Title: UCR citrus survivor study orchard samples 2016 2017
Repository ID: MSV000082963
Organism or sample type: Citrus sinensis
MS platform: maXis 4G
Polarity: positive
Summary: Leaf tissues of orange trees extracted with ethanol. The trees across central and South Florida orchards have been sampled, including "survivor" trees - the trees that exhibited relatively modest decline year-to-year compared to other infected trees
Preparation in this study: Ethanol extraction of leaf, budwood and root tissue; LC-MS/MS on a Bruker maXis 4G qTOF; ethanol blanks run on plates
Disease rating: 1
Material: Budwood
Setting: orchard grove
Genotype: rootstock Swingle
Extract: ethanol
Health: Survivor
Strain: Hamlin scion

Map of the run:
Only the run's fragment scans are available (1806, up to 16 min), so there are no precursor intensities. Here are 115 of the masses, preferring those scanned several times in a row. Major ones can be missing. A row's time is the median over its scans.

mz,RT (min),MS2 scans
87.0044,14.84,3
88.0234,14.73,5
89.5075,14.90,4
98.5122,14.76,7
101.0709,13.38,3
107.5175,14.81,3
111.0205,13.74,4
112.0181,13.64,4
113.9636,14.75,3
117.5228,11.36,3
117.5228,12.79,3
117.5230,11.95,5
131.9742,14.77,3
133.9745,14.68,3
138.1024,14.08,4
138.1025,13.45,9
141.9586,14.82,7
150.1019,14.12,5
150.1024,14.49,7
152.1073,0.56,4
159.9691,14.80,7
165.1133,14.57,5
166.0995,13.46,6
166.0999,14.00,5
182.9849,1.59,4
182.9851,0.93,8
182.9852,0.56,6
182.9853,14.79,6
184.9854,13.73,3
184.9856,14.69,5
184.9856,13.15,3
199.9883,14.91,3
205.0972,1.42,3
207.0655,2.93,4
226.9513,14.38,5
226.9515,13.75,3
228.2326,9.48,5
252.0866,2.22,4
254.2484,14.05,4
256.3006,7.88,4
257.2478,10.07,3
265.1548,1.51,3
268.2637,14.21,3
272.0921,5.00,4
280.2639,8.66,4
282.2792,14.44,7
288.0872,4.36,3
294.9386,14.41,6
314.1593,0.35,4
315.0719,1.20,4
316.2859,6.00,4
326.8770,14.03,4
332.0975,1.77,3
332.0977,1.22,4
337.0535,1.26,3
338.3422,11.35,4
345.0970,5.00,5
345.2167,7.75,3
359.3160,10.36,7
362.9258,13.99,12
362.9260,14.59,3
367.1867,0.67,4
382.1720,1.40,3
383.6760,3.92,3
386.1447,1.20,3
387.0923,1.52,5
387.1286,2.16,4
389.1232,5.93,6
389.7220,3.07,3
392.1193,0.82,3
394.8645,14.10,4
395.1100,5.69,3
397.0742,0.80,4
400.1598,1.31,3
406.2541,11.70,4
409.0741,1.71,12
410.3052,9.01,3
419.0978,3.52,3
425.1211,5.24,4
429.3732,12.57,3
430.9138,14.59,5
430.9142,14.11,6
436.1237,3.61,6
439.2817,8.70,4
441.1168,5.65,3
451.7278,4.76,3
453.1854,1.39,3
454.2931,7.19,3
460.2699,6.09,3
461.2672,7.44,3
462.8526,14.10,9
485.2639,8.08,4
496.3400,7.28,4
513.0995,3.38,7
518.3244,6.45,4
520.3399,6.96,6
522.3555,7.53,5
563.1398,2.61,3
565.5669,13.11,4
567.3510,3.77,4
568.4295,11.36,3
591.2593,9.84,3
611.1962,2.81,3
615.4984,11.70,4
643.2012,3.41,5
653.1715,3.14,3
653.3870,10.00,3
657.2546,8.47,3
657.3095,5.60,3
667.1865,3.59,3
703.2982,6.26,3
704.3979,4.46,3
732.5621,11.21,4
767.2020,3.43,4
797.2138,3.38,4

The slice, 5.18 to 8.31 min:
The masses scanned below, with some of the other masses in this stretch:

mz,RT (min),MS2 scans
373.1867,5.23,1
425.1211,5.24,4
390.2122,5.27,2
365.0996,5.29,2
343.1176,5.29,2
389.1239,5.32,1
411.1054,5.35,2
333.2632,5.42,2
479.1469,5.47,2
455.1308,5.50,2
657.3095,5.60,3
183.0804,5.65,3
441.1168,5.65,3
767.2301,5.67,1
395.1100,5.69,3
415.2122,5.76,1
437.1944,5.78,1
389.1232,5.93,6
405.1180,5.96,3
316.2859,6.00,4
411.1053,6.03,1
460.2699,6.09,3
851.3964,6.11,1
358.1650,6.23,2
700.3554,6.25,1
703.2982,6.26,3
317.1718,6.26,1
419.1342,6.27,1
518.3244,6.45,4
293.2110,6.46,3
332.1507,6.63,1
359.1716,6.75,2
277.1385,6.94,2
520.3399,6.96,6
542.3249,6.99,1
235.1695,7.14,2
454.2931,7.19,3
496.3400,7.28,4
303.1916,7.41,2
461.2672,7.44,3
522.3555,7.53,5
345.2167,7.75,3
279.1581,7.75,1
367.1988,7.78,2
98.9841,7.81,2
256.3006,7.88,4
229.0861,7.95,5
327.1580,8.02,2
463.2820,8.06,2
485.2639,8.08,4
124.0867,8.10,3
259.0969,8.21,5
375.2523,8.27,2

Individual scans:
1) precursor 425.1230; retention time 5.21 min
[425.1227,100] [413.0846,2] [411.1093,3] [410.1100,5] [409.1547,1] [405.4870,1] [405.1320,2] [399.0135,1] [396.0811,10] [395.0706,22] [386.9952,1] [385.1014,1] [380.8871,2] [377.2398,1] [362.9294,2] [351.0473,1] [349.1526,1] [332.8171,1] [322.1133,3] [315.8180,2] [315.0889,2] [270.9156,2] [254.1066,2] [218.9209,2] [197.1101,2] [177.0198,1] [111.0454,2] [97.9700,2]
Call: Best ion formula, uncertain: C21H22NaO8+. Confidence 0.69.
Peaks:
- m/z 351.0473 C17H12NaO7+ (C4H10O lost)
- m/z 395.0706 C19H16NaO8+ (C2H6 lost)
- m/z 425.1227 C21H22NaO8+ (precursor)

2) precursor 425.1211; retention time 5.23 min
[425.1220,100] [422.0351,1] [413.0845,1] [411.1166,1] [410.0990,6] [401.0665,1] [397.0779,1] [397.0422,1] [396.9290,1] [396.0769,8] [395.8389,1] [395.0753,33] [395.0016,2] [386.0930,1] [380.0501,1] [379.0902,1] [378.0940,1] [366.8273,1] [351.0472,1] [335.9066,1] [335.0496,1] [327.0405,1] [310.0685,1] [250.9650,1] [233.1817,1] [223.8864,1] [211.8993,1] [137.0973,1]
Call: C21H22NaO8+; most likely C21H22O8 as [M+Na]+. No structure assigned. A better scan would help confirm this. Confidence 0.78.
Peaks:
- m/z 395.0753 C19H16NaO8+ (C2H6 lost)
- m/z 425.1220 C21H22NaO8+ (precursor)

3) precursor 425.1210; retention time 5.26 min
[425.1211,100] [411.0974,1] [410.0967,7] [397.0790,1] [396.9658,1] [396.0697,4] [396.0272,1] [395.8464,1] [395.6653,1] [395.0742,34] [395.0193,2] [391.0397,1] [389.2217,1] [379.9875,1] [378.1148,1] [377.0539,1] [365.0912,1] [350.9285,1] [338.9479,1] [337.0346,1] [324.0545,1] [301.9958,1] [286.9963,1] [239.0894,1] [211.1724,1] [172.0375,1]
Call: C21H22NaO8+; most likely C21H22O8 as [M+Na]+. No structure assigned. A better scan would help confirm this. Confidence 0.76.
Peaks:
- m/z 395.0742 C19H16NaO8+ (C2H6 lost)
- m/z 425.1211 C21H22NaO8+ (precursor)

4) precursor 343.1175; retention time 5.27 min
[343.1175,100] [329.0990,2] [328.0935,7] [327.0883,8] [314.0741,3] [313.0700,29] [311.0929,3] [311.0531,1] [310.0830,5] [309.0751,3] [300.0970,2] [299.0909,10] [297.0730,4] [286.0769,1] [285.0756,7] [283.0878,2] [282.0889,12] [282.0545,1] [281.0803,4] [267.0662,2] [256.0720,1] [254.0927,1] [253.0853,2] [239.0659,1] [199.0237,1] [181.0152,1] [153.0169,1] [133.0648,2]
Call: Scutellarein tetramethyl ether, C19H18O6, [M+H]+, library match (level 2). SMILES c1(=O)cc(-c2ccc(OC)cc2)oc2cc(OC)c(OC)c(OC)c12.
Peaks:
- m/z 133.0648 C9H9O+
- m/z 153.0169 C7H5O4+ (C12H14O2 lost)
- m/z 199.0237 C8H7O6+ (C11H12 lost)
- m/z 253.0853 C16H13O3+ (C3H6O3 lost)
- m/z 267.0662 C16H11O4+ (C3H8O2 lost)
- m/z 281.0803 C17H13O4+ (C2H6O2 lost)
- m/z 285.0756 C16H13O5+ (C3H6O lost)
- m/z 297.0730 C17H13O5+ (C2H6O lost)
- m/z 299.0909 C17H15O5+ (C2H4O lost)
- m/z 309.0751 C18H13O5+
- m/z 311.0929 C18H15O5+ (CH4O lost)
- m/z 313.0700 C17H13O6+ (C2H6 lost)
- m/z 327.0883 C18H15O6+ (CH4 lost)
- m/z 343.1175 C19H19O6+ (precursor)

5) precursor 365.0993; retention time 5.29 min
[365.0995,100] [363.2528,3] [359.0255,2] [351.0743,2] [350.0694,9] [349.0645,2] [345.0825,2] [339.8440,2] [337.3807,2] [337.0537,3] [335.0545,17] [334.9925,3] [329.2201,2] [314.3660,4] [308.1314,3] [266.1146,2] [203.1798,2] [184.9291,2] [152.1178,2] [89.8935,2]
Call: Elutes with scan 4, and together they fit one molecule, C19H18O6, as [M+H]+ there and [M+Na]+ here. So this ion is probably C19H18NaO6+.

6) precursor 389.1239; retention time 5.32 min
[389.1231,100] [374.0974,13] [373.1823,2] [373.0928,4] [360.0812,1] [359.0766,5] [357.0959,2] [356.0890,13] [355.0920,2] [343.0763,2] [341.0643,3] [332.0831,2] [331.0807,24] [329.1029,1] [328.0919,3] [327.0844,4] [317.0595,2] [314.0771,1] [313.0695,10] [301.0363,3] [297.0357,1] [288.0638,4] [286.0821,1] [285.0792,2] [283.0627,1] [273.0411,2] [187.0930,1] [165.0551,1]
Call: [M+H]+ of C20H20O8. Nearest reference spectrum Artemetin, COc1ccc(-c2oc3cc(OC)c(OC)c(O)c3c(=O)c2OC)cc1OC; the fit is partial, so an isomer is as likely.
Peaks:
- m/z 165.0551 C9H9O3+
- m/z 273.0411 C14H9O6+ (C6H12O2 lost)
- m/z 301.0363 C15H9O7+ (C5H12O lost)
- m/z 313.0695 C17H13O6+ (C3H8O2 lost)
- m/z 327.0844 C18H15O6+ (C2H6O2 lost)
- m/z 331.0807 C17H15O7+ (C3H6O lost)
- m/z 341.0643 C18H13O7+
- m/z 359.0766 C18H15O8+ (C2H6 lost)
- m/z 373.0928 C19H17O8+ (CH4 lost)
- m/z 389.1231 C20H21O8+ (precursor)

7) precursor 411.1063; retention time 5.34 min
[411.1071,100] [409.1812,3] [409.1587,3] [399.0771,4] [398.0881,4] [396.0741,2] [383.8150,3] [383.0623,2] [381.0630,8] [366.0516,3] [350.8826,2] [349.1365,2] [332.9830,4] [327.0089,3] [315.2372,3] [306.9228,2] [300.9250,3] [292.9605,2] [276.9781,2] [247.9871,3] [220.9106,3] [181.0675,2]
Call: Elutes with scan 6, and the two masses fit one molecule, C20H20O8, as [M+H]+ there and [M+Na]+ here. That would make the ion C20H20NaO8+.

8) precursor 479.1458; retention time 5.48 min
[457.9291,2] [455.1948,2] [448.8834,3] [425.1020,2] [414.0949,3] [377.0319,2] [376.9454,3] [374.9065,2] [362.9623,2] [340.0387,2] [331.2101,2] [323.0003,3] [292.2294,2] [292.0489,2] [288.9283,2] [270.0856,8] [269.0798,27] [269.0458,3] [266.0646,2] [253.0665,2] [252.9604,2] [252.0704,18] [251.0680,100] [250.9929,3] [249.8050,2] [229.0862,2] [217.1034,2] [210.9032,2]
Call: Composition C28H24NaO6+; not identified further. Confidence 0.99.

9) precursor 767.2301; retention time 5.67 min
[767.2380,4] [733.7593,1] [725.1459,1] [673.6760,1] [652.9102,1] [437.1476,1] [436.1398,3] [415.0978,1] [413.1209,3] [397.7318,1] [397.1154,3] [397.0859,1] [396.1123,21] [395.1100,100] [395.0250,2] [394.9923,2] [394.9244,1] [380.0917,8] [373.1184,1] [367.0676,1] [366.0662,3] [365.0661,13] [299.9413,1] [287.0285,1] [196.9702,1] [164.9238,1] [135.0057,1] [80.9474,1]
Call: Composition C40H40NaO14+; not identified further. Confidence 1.00. Likely class: Flavonoids.

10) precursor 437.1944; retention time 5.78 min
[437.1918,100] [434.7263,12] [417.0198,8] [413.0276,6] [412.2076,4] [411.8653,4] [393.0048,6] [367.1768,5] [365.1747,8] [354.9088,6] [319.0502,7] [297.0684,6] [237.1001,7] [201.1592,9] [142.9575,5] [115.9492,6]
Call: Best ion formula, uncertain: C24H30NaO6+. This ion alone may not settle the call.

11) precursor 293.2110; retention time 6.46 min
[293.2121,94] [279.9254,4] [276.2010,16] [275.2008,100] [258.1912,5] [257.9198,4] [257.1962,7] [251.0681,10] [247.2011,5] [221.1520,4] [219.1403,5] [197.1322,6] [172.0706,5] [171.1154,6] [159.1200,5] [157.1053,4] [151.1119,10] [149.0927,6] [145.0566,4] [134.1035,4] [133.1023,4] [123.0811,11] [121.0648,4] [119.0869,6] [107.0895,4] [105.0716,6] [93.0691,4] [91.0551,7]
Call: Composition C18H29O3+; not identified further. Confidence 0.99.
Peaks:
- m/z 91.0551 C7H7+
- m/z 93.0691 C7H9+
- m/z 121.0648 C8H9O+ (C10H20O2 lost)
- m/z 123.0811 C8H11O+ (C10H18O2 lost)
- m/z 151.1119 C10H15O+ (C8H14O2 lost)
- m/z 197.1322 C15H17+
- m/z 275.2008 C18H27O2+ (H2O lost)
- m/z 293.2121 C18H29O3+ (precursor)

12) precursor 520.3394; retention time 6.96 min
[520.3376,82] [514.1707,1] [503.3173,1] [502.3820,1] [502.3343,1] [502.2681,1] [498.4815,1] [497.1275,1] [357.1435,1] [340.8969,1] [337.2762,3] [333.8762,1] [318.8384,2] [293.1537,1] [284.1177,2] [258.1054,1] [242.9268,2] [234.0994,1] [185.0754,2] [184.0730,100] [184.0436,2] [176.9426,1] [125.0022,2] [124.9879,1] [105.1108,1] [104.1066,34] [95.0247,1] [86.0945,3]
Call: lysophosphatidylcholine; LPC 18:2; C26H50NO7P; [M+H]+.
Peaks:
- m/z 104.1066 C5H14NO+
- m/z 184.0730 C5H15NO4P+
- m/z 520.3376 C26H51NO7P+ (precursor)

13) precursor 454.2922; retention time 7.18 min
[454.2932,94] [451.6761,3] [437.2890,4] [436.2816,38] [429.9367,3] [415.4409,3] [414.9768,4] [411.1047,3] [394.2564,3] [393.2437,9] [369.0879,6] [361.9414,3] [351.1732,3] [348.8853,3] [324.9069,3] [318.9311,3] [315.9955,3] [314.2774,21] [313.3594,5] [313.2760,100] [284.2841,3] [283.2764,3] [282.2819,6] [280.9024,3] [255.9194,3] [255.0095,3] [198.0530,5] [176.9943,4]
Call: Lipid: LPE 16:0 (C21H44NO7P, [M+H]+). Branching and the place of the chain on the backbone are not determined.
Peaks:
- m/z 313.2760 C19H37O3+ (C2H8NO4P lost)
- m/z 436.2816 C21H43NO6P+ (H2O lost)
- m/z 454.2932 C21H45NO7P+ (precursor)

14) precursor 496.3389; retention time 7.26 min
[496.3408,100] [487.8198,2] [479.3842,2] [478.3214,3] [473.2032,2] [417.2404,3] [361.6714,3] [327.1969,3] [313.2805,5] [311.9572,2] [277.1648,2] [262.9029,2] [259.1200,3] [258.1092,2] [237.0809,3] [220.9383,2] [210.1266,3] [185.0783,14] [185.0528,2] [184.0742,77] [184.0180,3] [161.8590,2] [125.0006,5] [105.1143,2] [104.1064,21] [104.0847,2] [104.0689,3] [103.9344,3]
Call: Fragments are those of a lysophosphatidylcholine. Mass fits LPC 16:0, C24H50NO7P, as [M+H]+.
Peaks:
- m/z 104.1064 C5H14NO+
- m/z 125.0006 C2H6O4P+
- m/z 496.3408 C24H51NO7P+ (precursor)

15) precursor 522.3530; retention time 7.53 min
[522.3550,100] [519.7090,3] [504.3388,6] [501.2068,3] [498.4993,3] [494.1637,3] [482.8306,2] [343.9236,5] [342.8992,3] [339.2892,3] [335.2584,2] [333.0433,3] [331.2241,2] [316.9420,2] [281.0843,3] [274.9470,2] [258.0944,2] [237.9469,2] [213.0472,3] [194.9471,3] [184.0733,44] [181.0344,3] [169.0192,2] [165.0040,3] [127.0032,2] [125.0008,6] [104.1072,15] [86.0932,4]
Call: lysophosphatidylcholine; LPC 18:1; C26H52NO7P; [M+H]+.
Peaks:
- m/z 104.1072 C5H14NO+
- m/z 125.0008 C2H6O4P+
- m/z 127.0032 C5H3O4+
- m/z 184.0733 C5H15NO4P+
- m/z 339.2892 C21H39O3+ (C5H14NO4P lost)
- m/z 522.3550 C26H53NO7P+ (precursor)

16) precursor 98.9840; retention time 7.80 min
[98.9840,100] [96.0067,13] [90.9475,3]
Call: Best ion formula, uncertain: H4O4P+. May be an in-source fragment.

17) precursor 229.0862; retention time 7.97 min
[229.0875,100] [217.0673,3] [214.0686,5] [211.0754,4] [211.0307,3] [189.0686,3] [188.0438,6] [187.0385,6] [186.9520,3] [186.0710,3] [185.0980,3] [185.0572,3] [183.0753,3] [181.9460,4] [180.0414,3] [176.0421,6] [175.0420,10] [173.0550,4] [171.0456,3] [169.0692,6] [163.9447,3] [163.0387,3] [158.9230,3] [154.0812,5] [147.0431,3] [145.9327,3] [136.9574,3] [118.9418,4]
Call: Best ion formula, uncertain: C14H13O3+.

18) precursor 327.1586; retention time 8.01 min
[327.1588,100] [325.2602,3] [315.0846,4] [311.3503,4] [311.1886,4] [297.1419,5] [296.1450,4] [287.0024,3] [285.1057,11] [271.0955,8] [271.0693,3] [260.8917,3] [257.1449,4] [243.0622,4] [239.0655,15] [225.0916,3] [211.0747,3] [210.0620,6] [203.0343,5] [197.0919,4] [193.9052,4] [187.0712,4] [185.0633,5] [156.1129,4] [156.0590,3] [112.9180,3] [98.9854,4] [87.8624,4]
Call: Best ion formula, uncertain: C20H23O4+.

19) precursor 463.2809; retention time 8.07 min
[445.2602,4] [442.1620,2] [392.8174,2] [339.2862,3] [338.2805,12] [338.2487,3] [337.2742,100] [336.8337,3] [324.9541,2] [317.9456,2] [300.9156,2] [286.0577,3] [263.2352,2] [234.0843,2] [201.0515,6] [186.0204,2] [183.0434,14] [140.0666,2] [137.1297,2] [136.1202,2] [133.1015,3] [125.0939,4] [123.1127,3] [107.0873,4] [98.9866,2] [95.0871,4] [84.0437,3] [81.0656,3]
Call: [M+H]+ of C23H43O7P; a weak lead is CCCCCC=CCC=CCCCCCCCC(=O)OCC(O)COP(=O)(O)OCC or something close to it. A better scan would help confirm this. Confidence 0.66.
Peaks:
- m/z 183.0434 C12H7O2+
- m/z 201.0515 C5H14O6P+
- m/z 337.2742 C21H37O3+ (C2H7O4P lost)

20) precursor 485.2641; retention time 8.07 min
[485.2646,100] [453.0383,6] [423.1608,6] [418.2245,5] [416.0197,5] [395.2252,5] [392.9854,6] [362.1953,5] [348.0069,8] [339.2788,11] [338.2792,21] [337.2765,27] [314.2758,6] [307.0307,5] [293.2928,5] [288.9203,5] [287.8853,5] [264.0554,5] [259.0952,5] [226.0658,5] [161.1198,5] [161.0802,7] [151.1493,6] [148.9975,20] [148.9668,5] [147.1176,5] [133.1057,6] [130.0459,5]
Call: Appears at about the same time as scan 19, and the two masses fit one molecule, C23H43O7P, as [M+H]+ there and [M+Na]+ here. So this ion is probably C23H43NaO7P+.

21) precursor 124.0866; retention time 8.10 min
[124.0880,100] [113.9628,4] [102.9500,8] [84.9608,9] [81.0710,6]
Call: Best ion formula, uncertain: C6H10N3+.

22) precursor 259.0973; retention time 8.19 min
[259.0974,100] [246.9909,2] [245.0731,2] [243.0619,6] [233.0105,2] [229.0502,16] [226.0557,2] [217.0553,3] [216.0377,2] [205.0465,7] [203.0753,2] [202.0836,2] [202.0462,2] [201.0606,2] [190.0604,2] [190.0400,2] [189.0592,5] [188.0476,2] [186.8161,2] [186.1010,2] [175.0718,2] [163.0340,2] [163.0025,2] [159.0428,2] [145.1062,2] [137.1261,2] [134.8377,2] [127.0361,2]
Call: Best ion formula, uncertain: C15H15O4+.

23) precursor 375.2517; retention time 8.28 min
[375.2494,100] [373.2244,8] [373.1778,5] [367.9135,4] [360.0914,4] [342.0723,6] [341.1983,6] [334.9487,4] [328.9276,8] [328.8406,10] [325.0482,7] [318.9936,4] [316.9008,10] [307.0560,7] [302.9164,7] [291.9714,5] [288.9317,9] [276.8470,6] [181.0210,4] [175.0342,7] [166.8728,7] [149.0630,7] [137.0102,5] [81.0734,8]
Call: Composition C21H36NaO4+; not identified further. This ion alone may not settle the call.

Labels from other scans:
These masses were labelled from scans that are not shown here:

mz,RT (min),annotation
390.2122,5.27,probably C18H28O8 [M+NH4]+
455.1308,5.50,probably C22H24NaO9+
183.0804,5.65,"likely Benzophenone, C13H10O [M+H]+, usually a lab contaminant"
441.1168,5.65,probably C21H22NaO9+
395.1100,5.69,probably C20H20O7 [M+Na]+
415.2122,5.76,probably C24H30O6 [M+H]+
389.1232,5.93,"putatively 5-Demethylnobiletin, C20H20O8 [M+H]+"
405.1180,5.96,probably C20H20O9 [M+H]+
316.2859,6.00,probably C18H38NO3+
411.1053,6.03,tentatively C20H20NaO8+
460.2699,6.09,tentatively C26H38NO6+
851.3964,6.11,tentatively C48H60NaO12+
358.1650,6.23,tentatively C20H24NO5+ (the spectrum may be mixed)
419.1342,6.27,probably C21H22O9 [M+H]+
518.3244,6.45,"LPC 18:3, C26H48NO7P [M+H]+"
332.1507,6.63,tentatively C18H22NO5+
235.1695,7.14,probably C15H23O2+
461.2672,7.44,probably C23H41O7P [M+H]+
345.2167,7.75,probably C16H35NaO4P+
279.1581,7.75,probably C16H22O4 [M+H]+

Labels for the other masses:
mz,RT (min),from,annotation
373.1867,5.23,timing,probably [M+H]+ of the molecule that gives 390.2122 (C18H28O8)
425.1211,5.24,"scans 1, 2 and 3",probably C21H22O8 [M+Na]+
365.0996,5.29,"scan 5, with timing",probably [M+Na]+ of the molecule that gives 343.1176 (putatively Scutellarein tetramethyl ether)
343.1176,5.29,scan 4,"putatively Scutellarein tetramethyl ether, C19H18O6 [M+H]+"
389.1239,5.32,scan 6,"tentatively Artemetin or an isomer, C20H20O8 [M+H]+"
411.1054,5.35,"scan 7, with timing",probably [M+Na]+ of the molecule that gives 389.1239 (tentatively Artemetin or an isomer)
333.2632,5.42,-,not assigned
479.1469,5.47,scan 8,C28H24NaO6+
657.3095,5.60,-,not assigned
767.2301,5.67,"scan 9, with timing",probably [2M+Na]+ of the molecule that gives 395.1100 (C20H20O7)
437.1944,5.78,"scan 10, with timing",probably [M+Na]+ of the molecule that gives 415.2122 (C24H30O6)
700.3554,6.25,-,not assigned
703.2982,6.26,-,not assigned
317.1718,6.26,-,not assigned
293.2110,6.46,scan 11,C18H29O3+
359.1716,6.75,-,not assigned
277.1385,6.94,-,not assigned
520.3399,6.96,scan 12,"LPC 18:2, C26H50NO7P [M+H]+"
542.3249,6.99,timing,probably [M+Na]+ of the molecule that gives 520.3399 (LPC 18:2)
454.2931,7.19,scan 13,"LPE 16:0, C21H44NO7P [M+H]+"
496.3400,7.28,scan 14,"LPC 16:0, C24H50NO7P [M+H]+"
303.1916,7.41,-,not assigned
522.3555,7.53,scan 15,"LPC 18:1, C26H52NO7P [M+H]+"
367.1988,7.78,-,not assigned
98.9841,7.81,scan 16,tentatively H4O4P+
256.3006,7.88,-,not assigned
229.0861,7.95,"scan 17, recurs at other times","tentatively C14H13O3+ (perhaps background, or a peak's tail)"
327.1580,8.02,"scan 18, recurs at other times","tentatively C20H23O4+ (perhaps background, or a peak's tail)"
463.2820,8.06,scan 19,"tentatively CCCCCC=CCC=CCCCCCCCC(=O)OCC(O)COP(=O)(O)OCC or an isomer, C23H43O7P [M+H]+"
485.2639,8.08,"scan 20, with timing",probably [M+Na]+ of the molecule that gives 463.2820 (tentatively CCCCCC=CCC=CCCCCCCCC(=O)OCC(O)COP(=O)(O)OCC or an isomer)
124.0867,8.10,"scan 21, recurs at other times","tentatively C6H10N3+ (perhaps background, or a peak's tail)"
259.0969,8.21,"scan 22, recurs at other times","tentatively C15H15O4+ (perhaps background, or a peak's tail)"
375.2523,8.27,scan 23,probably C21H36NaO4+

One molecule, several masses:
- At 5.27 min, 2 masses probably come from one molecule, C18H28O8: 390.2122 [M+NH4]+ and 373.1867 [M+H]+.
- At 5.29 min, 2 masses probably come from one molecule, putatively Scutellarein tetramethyl ether (C19H18O6): 343.1176 [M+H]+ and 365.0996 [M+Na]+.
- At 5.32 min, 2 masses probably come from one molecule, tentatively Artemetin or an isomer (C20H20O8): 389.1239 [M+H]+ and 411.1054 [M+Na]+.
- At 5.69 min, 2 masses probably come from one molecule, C20H20O7: 395.1100 [M+Na]+ and 767.2301 [2M+Na]+.
- At 5.76 min, 2 masses probably come from one molecule, C24H30O6: 415.2122 [M+H]+ and 437.1944 [M+Na]+.
- At 6.96 min, 2 masses probably come from one molecule, LPC 18:2 (C26H50NO7P): 520.3399 [M+H]+ and 542.3249 [M+Na]+.
- At 8.06 min, 2 masses probably come from one molecule, tentatively CCCCCC=CCC=CCCCCCCCC(=O)OCC(O)COP(=O)(O)OCC or an isomer (C23H43O7P): 463.2820 [M+H]+ and 485.2639 [M+Na]+.